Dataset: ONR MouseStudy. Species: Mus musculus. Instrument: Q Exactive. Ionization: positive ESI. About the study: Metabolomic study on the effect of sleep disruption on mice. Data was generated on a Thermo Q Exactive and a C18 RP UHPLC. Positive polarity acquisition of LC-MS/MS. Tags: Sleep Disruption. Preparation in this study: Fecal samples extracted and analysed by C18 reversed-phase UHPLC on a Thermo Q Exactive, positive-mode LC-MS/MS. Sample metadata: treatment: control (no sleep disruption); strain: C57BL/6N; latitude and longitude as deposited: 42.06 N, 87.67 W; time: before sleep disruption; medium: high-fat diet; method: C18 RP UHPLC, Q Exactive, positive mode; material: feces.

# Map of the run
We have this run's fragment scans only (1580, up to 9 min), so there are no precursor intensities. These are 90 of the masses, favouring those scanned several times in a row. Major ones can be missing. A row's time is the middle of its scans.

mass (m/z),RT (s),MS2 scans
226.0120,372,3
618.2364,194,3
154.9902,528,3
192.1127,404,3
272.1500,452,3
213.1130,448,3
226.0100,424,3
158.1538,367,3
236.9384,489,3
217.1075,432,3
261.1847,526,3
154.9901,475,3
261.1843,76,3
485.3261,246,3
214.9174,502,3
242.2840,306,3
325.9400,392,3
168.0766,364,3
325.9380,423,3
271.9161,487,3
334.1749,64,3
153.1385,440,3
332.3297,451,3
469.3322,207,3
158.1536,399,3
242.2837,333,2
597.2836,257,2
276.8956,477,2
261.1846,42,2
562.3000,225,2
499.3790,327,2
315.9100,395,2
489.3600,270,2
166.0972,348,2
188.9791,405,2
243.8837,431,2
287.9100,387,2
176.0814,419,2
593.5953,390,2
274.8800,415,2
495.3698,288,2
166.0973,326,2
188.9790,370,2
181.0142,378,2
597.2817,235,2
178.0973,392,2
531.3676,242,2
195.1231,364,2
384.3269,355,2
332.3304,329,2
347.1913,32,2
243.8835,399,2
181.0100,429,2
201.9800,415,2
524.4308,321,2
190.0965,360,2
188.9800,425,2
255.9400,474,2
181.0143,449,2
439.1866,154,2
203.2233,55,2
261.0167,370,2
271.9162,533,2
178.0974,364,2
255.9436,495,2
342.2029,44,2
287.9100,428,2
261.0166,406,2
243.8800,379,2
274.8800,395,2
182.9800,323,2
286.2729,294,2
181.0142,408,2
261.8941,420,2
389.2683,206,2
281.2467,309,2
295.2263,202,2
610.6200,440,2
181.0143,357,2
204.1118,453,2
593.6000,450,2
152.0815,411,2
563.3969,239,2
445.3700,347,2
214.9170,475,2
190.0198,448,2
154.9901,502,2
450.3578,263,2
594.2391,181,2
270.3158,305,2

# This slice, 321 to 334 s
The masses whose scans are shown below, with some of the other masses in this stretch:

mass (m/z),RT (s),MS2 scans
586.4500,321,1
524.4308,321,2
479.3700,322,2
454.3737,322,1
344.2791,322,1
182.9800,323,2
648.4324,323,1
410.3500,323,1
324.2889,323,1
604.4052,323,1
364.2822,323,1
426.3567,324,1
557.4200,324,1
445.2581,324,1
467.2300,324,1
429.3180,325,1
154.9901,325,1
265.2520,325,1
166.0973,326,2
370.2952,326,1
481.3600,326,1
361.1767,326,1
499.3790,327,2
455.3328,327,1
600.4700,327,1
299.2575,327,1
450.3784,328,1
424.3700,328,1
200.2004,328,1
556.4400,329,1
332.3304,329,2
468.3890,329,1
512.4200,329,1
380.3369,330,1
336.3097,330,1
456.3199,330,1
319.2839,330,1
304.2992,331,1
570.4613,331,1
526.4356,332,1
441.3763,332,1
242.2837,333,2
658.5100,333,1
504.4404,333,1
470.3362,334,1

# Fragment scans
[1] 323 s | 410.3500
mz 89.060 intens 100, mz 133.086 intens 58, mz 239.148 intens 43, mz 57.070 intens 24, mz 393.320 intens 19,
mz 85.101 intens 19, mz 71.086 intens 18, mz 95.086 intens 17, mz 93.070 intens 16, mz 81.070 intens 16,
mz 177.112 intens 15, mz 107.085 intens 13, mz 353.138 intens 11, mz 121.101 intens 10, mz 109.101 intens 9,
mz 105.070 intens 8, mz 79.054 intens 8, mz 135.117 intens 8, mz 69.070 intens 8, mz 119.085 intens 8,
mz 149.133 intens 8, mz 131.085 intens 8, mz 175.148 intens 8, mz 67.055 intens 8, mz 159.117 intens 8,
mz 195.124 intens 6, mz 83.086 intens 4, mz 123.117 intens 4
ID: [M+NH4]+ of C21H44O6; a weak lead is 2-[2-[2-[2-(2-undecoxyethoxy)ethoxy]ethoxy]ethoxy]ethanol, CCCCCCCCCCCOCCOCCOCCOCCOCCO or something close to it. (p = 0.52). Class: Organooxygen compounds.
Peak formulas, by exact mass:
57.070 C4H9+
67.055 C5H7+
69.070 C5H9+
71.086 C5H11+
79.054 C6H7+
81.070 C6H9+
83.086 C6H11+
85.101 C6H13+
93.070 C7H9+
95.086 C7H11+
105.070 C8H9+
107.085 C8H11+
109.101 C8H13+
119.085 C9H11+
121.101 C9H13+
123.117 C9H15+
131.085 C10H11+
135.117 C10H15+
149.133 C11H17+
159.117 C12H15+
175.148 C13H19+
195.124 C8H19O5+
239.148 C10H23O6+
393.320 C21H45O6+ loss of NH3

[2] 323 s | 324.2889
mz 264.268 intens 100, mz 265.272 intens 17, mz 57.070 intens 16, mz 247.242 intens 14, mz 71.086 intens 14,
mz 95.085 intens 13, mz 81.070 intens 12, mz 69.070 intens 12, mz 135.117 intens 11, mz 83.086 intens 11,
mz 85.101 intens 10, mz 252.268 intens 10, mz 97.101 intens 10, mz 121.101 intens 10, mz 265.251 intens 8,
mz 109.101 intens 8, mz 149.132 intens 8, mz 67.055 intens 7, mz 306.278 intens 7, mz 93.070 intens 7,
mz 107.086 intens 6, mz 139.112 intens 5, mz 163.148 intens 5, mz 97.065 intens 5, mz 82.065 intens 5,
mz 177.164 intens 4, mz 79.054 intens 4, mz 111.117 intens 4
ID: Composition C20H38NO2+; not identified further. (p = 1.00). Class: Sphingolipids.
Peak formulas, by exact mass:
57.070 C4H9+
67.055 C5H7+
69.070 C5H9+
71.086 C5H11+
79.054 C6H7+
81.070 C6H9+
82.065 C5H8N+
83.086 C6H11+
85.101 C6H13+
93.070 C7H9+
95.085 C7H11+
97.065 C6H9O+
97.101 C7H13+
107.086 C8H11+
109.101 C8H13+
111.117 C8H15+
121.101 C9H13+
135.117 C10H15+
139.112 C9H15O+
149.132 C11H17+
163.148 C12H19+
177.164 C13H21+
247.242 C18H31+ loss of C2H7NO2
252.268 C17H34N+ loss of C3H4O2
264.268 C18H34N+ loss of C2H4O2
306.278 C20H36NO+ loss of H2O

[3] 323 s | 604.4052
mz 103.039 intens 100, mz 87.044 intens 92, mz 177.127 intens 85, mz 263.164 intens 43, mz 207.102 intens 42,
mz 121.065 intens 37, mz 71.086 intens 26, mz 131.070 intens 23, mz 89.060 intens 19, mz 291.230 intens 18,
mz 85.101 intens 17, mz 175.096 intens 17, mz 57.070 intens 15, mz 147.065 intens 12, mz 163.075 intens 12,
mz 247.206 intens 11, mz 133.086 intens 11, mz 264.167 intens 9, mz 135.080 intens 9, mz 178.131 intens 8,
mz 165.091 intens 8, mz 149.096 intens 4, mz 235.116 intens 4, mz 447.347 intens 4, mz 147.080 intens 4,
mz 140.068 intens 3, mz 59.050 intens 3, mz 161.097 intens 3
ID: C31H58NO10+; most likely C31H54O10 as [M+NH4]+. No structure assigned. (p = 0.98).
Peak formulas, by exact mass:
57.070 C4H9+
71.086 C5H11+
85.101 C6H13+
87.044 C4H7O2+
89.060 C4H9O2+
103.039 C4H7O3+
121.065 C8H9O+
131.070 C6H11O3+
133.086 C6H13O3+
135.080 C9H11O+
147.065 C6H11O4+
163.075 C10H11O2+
165.091 C10H13O2+
175.096 C8H15O4+
177.127 C12H17O+
207.102 C12H15O3+
247.206 C17H27O+
263.164 C16H23O3+
291.230 C19H31O2+

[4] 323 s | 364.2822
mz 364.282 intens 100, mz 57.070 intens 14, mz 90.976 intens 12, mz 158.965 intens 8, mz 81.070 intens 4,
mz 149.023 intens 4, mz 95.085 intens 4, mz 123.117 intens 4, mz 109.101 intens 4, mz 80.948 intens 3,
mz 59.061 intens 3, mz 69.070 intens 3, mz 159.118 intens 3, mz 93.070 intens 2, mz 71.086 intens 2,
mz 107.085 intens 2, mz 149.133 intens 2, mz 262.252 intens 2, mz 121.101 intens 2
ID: Likely the lipid Cer 20:1;O2 (C20H39NO3, [M+Na]+). This ion alone may not settle the call. (p = 0.74).
Peak formulas, by exact mass:
57.070 C4H9+
69.070 C5H9+
71.086 C5H11+
81.070 C6H9+
93.070 C7H9+
95.085 C7H11+
107.085 C8H11+
109.101 C8H13+
121.101 C9H13+
123.117 C9H15+
149.133 C11H17+
159.118 C12H15+
364.282 precursor

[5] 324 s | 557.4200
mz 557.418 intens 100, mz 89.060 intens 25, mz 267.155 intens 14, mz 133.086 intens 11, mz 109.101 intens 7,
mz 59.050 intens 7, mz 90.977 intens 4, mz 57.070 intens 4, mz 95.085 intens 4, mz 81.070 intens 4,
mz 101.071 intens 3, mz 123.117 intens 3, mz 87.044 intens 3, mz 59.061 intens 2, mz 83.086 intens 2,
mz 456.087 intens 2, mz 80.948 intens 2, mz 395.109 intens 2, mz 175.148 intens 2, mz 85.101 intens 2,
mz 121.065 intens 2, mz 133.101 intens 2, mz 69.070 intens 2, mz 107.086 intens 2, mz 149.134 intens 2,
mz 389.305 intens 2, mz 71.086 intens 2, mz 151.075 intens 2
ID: Small ions: 133.101 C10H13+, 123.117 C9H15+, 121.065 C8H9O+, 109.101 C8H13+, 107.086 C8H11+, 101.071 C4H9N2O+, 95.085 C7H11+, 89.060 C4H9O2+, 87.044 C4H7O2+, 85.101 C6H13+, 83.086 C6H11+, 81.070 C6H9+, 71.086 C5H11+, 69.070 C5H9+, 59.061 C2H7N2+, 59.050 C3H7O+, 57.070 C4H9+.

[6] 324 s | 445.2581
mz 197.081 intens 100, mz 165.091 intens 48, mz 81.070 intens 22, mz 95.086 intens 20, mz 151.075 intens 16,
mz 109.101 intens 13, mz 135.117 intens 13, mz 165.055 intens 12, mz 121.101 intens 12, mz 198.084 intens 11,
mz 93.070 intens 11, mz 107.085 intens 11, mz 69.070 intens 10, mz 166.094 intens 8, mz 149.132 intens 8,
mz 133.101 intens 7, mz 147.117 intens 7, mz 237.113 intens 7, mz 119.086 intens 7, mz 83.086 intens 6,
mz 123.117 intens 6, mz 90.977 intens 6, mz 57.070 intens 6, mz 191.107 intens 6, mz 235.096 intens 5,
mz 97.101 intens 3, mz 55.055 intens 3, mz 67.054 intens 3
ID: Ion formula probably C26H37O6+. (p = 0.57).
Peak formulas, by exact mass:
57.070 C4H9+
69.070 C5H9+
81.070 C6H9+
83.086 C6H11+
93.070 C7H9+
95.086 C7H11+
107.085 C8H11+
109.101 C8H13+
119.086 C9H11+
121.101 C9H13+
123.117 C9H15+
133.101 C10H13+
135.117 C10H15+
147.117 C11H15+
149.132 C11H17+
151.075 C9H11O2+
165.055 C9H9O3+
165.091 C10H13O2+
191.107 C12H15O2+
197.081 C10H13O4+
235.096 C13H15O4+
237.113 C13H17O4+

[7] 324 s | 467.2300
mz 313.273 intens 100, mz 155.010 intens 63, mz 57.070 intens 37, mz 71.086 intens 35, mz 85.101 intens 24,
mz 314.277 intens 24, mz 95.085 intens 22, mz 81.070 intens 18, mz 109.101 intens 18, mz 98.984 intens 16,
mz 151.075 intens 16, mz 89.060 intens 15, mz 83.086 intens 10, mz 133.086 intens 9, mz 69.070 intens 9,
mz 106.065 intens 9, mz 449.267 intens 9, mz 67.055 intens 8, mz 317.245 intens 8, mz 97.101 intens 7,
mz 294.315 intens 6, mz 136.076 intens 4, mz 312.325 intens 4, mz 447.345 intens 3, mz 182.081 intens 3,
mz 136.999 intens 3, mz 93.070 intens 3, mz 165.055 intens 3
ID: Small ions: 109.101 C8H13+, 106.065 C7H8N+, 97.101 C7H13+, 95.085 C7H11+, 89.060 C4H9O2+, 85.101 C6H13+, 83.086 C6H11+, 81.070 C6H9+, 71.086 C5H11+, 69.070 C5H9+, 67.055 C5H7+, 57.070 C4H9+.

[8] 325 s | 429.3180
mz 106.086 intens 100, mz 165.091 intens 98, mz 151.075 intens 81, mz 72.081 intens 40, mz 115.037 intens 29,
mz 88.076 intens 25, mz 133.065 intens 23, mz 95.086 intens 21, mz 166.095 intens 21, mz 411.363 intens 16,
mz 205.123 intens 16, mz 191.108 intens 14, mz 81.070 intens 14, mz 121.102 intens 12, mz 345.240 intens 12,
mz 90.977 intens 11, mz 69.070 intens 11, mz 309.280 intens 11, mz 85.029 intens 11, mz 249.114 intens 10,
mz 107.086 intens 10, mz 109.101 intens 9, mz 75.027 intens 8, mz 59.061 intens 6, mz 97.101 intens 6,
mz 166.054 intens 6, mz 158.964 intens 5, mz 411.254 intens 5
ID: C22H46NaO6+; most likely C22H46O6 as [M+Na]+. No structure assigned. This scan alone may not settle the call. (p = 0.72).
Peak formulas, by exact mass:
69.070 C5H9+
81.070 C6H9+
85.029 C4H5O2+
95.086 C7H11+
97.101 C7H13+
107.086 C8H11+
109.101 C8H13+
115.037 C3H8NaO3+
121.102 C9H13+
133.065 C9H9O+
151.075 C9H11O2+
165.091 C10H13O2+
309.280 C20H37O2+

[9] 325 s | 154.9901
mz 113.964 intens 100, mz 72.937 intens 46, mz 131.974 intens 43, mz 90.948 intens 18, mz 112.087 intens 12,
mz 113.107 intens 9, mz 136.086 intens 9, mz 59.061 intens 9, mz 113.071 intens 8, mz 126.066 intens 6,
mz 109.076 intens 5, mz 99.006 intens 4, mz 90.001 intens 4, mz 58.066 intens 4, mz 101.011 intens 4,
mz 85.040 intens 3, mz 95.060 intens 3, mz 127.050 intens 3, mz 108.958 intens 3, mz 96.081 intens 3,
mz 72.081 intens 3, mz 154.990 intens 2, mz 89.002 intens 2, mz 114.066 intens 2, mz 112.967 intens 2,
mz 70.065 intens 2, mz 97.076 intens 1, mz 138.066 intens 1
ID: Reads as inorganic or metal-containing ion. (p = 0.80)

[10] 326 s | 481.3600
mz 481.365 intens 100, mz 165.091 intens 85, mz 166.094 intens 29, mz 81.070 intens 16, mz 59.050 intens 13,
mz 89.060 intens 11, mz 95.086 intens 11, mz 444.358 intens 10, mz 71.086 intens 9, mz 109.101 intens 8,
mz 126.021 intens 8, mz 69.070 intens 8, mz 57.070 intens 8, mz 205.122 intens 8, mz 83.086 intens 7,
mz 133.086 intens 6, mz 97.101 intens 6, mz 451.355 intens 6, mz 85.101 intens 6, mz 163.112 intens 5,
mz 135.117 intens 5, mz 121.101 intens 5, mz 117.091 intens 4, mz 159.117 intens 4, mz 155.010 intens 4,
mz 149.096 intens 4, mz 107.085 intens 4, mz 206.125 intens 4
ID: Small ions: 135.117 C10H15+, 121.101 C9H13+, 109.101 C8H13+, 97.101 C7H13+, 95.086 C7H11+, 89.060 C4H9O2+, 85.101 C6H13+, 83.086 C6H11+, 81.070 C6H9+, 71.086 C5H11+, 69.070 C5H9+, 59.050 C3H7O+, 57.070 C4H9+. Tentative formulas, best first: C27H49N2O5+, score 0.09.

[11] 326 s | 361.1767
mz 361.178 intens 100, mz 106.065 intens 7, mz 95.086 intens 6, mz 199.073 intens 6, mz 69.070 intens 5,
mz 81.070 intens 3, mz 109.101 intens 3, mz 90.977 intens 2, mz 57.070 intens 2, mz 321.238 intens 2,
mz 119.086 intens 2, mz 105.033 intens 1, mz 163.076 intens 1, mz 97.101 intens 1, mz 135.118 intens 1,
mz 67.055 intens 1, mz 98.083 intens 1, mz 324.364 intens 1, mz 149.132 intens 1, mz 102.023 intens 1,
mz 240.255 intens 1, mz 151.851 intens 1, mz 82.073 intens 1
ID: Ion formula probably C16H29N2O5S+. The call may need more than this one scan. (p = 0.52).
Peak formulas, by exact mass:
57.070 C4H9+
67.055 C5H7+
69.070 C5H9+
81.070 C6H9+
95.086 C7H11+
97.101 C7H13+
105.033 C7H5O+
106.065 C7H8N+
109.101 C8H13+
119.086 C9H11+
135.118 C10H15+
149.132 C11H17+
163.076 C10H11O2+
361.178 precursor
Candidates for C16H28N2O5S [M+H]+, with the chance of each:
14% CC(C)=CC(=O)SCCNC(=O)CCNC(=O)C(O)C(C)(C)CO
86% other

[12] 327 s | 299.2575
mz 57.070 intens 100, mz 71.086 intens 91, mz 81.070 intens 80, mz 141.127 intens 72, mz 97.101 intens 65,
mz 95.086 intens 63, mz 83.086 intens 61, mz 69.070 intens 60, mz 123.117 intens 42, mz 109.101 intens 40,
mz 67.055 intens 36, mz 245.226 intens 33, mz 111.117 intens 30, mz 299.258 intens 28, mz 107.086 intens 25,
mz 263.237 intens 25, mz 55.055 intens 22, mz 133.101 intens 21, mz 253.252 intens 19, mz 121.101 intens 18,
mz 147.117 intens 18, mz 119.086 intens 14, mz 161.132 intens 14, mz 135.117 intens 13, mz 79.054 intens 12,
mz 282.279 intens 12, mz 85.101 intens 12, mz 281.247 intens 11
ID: C18H35O3+; most likely C18H34O3 as [M+H]+. No structure assigned. (p = 0.83). Class: Fatty Acyls.
Peak formulas, by exact mass:
55.055 C4H7+
57.070 C4H9+
67.055 C5H7+
69.070 C5H9+
71.086 C5H11+
79.054 C6H7+
81.070 C6H9+
83.086 C6H11+
85.101 C6H13+
95.086 C7H11+
97.101 C7H13+
107.086 C8H11+
109.101 C8H13+
111.117 C8H15+
119.086 C9H11+
121.101 C9H13+
123.117 C9H15+
133.101 C10H13+
135.117 C10H15+
141.127 C9H17O+
147.117 C11H15+
161.132 C12H17+
245.226 C18H29+ loss of 3 H2O
253.252 C17H33O+ loss of CH2O2
263.237 C18H31O+ loss of 2 H2O
281.247 C18H33O2+ loss of H2O
299.258 precursor
Candidates for C18H34O3 [M+H]+, with the chance of each:
46% 9-Oxooctadecanoic acid, CCCCCCCCCC(=O)CCCCCCCC(=O)O
5% 10-Oxooctadecanoic acid, CCCCCCCCC(=O)CCCCCCCCC(=O)O
4% FA 18:1+1O, CCCCCCCCC1OC1CCCCCCCC(=O)O
45% other

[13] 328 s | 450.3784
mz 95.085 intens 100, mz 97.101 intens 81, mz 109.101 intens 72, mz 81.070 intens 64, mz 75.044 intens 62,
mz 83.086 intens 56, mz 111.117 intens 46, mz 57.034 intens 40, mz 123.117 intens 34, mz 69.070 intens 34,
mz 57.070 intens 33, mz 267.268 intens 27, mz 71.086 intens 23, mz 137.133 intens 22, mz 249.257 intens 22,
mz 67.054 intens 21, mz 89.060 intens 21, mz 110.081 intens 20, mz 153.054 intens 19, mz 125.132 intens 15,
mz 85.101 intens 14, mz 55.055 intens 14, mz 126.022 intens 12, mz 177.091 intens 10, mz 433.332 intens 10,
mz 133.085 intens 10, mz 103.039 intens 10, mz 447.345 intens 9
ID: C24H52NO6+; most likely C24H48O6 as [M+NH4]+. No structure assigned. (p = 0.96). Class: Fatty Acyls.
Peak formulas, by exact mass:
55.055 C4H7+
57.034 C3H5O+
57.070 C4H9+
67.054 C5H7+
69.070 C5H9+
71.086 C5H11+
75.044 C3H7O2+
81.070 C6H9+
83.086 C6H11+
85.101 C6H13+
95.085 C7H11+
97.101 C7H13+
103.039 C4H7O3+
109.101 C8H13+
111.117 C8H15+
123.117 C9H15+
125.132 C9H17+
137.133 C10H17+
153.054 C8H9O3+
177.091 C11H13O2+

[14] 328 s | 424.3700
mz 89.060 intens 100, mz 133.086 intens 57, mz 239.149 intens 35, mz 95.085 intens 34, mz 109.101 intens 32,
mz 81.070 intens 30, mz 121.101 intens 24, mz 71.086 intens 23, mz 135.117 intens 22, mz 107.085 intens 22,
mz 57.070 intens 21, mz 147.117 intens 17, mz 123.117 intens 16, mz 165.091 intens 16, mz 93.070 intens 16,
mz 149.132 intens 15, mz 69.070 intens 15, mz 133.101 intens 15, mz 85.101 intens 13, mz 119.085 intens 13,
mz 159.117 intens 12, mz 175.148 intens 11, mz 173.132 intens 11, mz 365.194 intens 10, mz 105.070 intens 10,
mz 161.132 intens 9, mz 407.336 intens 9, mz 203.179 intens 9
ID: Small ions: 173.132 C13H17+, 161.132 C12H17+, 159.117 C12H15+, 149.132 C11H17+, 147.117 C11H15+, 135.117 C10H15+, 133.101 C10H13+, 123.117 C9H15+, 121.101 C9H13+, 119.085 C9H11+, 109.101 C8H13+, 107.085 C8H11+, 105.070 C8H9+, 95.085 C7H11+, 93.070 C7H9+, 89.060 C4H9O2+, 85.101 C6H13+, 81.070 C6H9+, 71.086 C5H11+, 69.070 C5H9+, 57.070 C4H9+.

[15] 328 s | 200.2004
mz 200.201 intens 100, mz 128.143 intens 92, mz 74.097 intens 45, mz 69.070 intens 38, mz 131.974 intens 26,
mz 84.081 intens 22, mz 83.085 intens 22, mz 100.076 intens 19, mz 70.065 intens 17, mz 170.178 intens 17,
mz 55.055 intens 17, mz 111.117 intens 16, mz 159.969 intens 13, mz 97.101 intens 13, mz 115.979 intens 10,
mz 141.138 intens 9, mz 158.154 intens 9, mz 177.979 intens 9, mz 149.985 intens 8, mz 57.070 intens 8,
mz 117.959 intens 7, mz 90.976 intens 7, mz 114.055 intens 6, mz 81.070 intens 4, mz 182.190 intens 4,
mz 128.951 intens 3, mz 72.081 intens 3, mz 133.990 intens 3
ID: C12H26NO+; most likely C12H25NO as [M+H]+. No structure assigned. (p = 0.95).
Peak formulas, by exact mass:
55.055 C4H7+
57.070 C4H9+
69.070 C5H9+
70.065 C4H8N+
74.097 C4H12N+
81.070 C6H9+
83.085 C6H11+
84.081 C5H10N+
97.101 C7H13+
100.076 C5H10NO+
111.117 C8H15+ loss of C4H11NO
128.143 C8H18N+ loss of C4H8O
158.154 C9H20NO+ loss of C3H6
182.190 C12H24N+ loss of H2O
200.201 precursor

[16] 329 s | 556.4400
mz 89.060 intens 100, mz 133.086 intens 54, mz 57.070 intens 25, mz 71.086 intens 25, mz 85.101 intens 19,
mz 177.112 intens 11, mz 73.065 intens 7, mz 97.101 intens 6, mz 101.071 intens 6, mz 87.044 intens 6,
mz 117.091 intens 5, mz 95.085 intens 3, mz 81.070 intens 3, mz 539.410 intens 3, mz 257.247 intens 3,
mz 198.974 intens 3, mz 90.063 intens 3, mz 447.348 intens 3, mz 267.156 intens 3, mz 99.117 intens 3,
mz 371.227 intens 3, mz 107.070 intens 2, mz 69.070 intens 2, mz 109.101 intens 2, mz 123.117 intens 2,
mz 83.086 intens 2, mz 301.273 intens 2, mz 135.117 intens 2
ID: [M+NH4]+ of C28H58O9; probably Octaethylene glycol monododecyl ether, CCCCCCCCCCCCOCCOCCOCCOCCOCCOCCOCCOCCO or a near isomer. (p = 0.73). Class: Organooxygen compounds.
Peak formulas, by exact mass:
57.070 C4H9+
71.086 C5H11+
73.065 C4H9O+
85.101 C6H13+
87.044 C4H7O2+
89.060 C4H9O2+
97.101 C7H13+
117.091 C6H13O2+
133.086 C6H13O3+
177.112 C8H17O4+

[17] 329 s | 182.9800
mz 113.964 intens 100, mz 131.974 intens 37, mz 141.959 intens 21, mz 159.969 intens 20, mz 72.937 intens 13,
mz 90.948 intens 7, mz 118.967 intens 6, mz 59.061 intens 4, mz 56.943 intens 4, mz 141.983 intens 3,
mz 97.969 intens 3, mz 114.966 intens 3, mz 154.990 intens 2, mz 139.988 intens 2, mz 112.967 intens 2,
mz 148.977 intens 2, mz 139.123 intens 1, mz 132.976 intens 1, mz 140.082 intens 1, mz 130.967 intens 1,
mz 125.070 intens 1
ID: Reads as inorganic or metal-containing ion. (p = 0.80)

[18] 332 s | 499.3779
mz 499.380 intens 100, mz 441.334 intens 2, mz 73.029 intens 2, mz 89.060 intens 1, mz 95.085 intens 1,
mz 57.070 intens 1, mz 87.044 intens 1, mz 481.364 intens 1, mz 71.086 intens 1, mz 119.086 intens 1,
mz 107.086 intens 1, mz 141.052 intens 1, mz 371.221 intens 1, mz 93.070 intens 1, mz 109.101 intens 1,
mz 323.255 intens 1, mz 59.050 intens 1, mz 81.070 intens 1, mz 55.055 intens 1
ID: Ion formula probably C32H51O4+. (p = 0.71).
Peak formulas, by exact mass:
55.055 C4H7+
57.070 C4H9+
59.050 C3H7O+
71.086 C5H11+
73.029 C3H5O2+
81.070 C6H9+
87.044 C4H7O2+
93.070 C7H9+
95.085 C7H11+
107.086 C8H11+
109.101 C8H13+
119.086 C9H11+
371.221 C23H31O4+
441.334 C29H45O3+ loss of C3H6O
499.380 precursor

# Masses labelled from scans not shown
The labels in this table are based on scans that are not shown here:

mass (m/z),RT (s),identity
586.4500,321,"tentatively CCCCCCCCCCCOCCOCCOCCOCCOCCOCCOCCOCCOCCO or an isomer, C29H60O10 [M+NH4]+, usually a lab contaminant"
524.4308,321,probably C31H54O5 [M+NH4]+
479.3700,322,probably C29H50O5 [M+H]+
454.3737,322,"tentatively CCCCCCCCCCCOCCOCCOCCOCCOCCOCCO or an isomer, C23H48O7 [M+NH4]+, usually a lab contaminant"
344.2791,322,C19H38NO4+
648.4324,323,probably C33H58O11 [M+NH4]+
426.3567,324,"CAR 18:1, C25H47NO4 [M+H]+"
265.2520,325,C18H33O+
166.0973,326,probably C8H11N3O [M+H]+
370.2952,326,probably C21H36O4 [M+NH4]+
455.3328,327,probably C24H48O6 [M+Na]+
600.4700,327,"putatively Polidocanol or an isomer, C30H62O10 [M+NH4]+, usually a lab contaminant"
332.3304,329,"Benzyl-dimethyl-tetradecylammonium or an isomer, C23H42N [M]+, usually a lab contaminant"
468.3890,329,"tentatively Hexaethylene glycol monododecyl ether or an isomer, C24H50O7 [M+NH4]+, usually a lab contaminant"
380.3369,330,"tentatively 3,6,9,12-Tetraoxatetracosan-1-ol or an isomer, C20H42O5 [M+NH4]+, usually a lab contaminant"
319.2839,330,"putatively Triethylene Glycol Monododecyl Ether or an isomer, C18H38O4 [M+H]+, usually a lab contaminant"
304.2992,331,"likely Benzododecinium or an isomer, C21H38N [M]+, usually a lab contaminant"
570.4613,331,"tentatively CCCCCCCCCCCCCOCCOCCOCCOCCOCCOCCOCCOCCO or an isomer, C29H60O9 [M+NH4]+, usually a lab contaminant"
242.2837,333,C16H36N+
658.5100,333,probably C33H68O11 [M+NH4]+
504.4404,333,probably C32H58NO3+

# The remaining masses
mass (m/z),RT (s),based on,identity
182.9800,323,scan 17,probably an inorganic or metal-containing ion
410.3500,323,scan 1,"tentatively 2-[2-[2-[2-(2-undecoxyethoxy)ethoxy]ethoxy]ethoxy]ethanol or an isomer, C21H44O6 [M+NH4]+, usually a lab contaminant"
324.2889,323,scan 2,C20H38NO2+
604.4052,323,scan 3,probably C31H54O10 [M+NH4]+
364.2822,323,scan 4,"likely Cer 20:1;O2, C20H39NO3 [M+Na]+"
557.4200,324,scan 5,unknown
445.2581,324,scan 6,tentatively C26H37O6+
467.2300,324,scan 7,unknown
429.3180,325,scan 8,probably C22H46O6 [M+Na]+
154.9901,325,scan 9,probably an inorganic or metal-containing ion
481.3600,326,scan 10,unknown
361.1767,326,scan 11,tentatively C16H29N2O5S+
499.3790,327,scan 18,tentatively C32H51O4+
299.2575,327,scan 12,probably C18H34O3 [M+H]+
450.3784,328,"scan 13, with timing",probably [M+NH4]+ of the molecule that gives 455.3328 (C24H48O6)
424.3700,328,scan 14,unknown
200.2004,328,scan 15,probably C12H25NO [M+H]+
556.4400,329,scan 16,"likely Octaethylene glycol monododecyl ether or an isomer, C28H58O9 [M+NH4]+, usually a lab contaminant"
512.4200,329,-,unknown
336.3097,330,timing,"probably [M+NH4]+ of the molecule that gives 319.2839 (putatively Triethylene Glycol Monododecyl Ether or an isomer), usually a lab contaminant"
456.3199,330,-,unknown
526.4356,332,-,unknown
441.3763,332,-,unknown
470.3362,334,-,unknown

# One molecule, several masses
- At 327 s, 2 masses probably come from one molecule, C24H48O6: 455.3328 [M+Na]+ and 450.3784 [M+NH4]+.
- At 330 s, 2 masses probably come from one molecule, putatively Triethylene Glycol Monododecyl Ether or an isomer (C18H38O4), usually a lab contaminant: 319.2839 [M+H]+ and 336.3097 [M+NH4]+.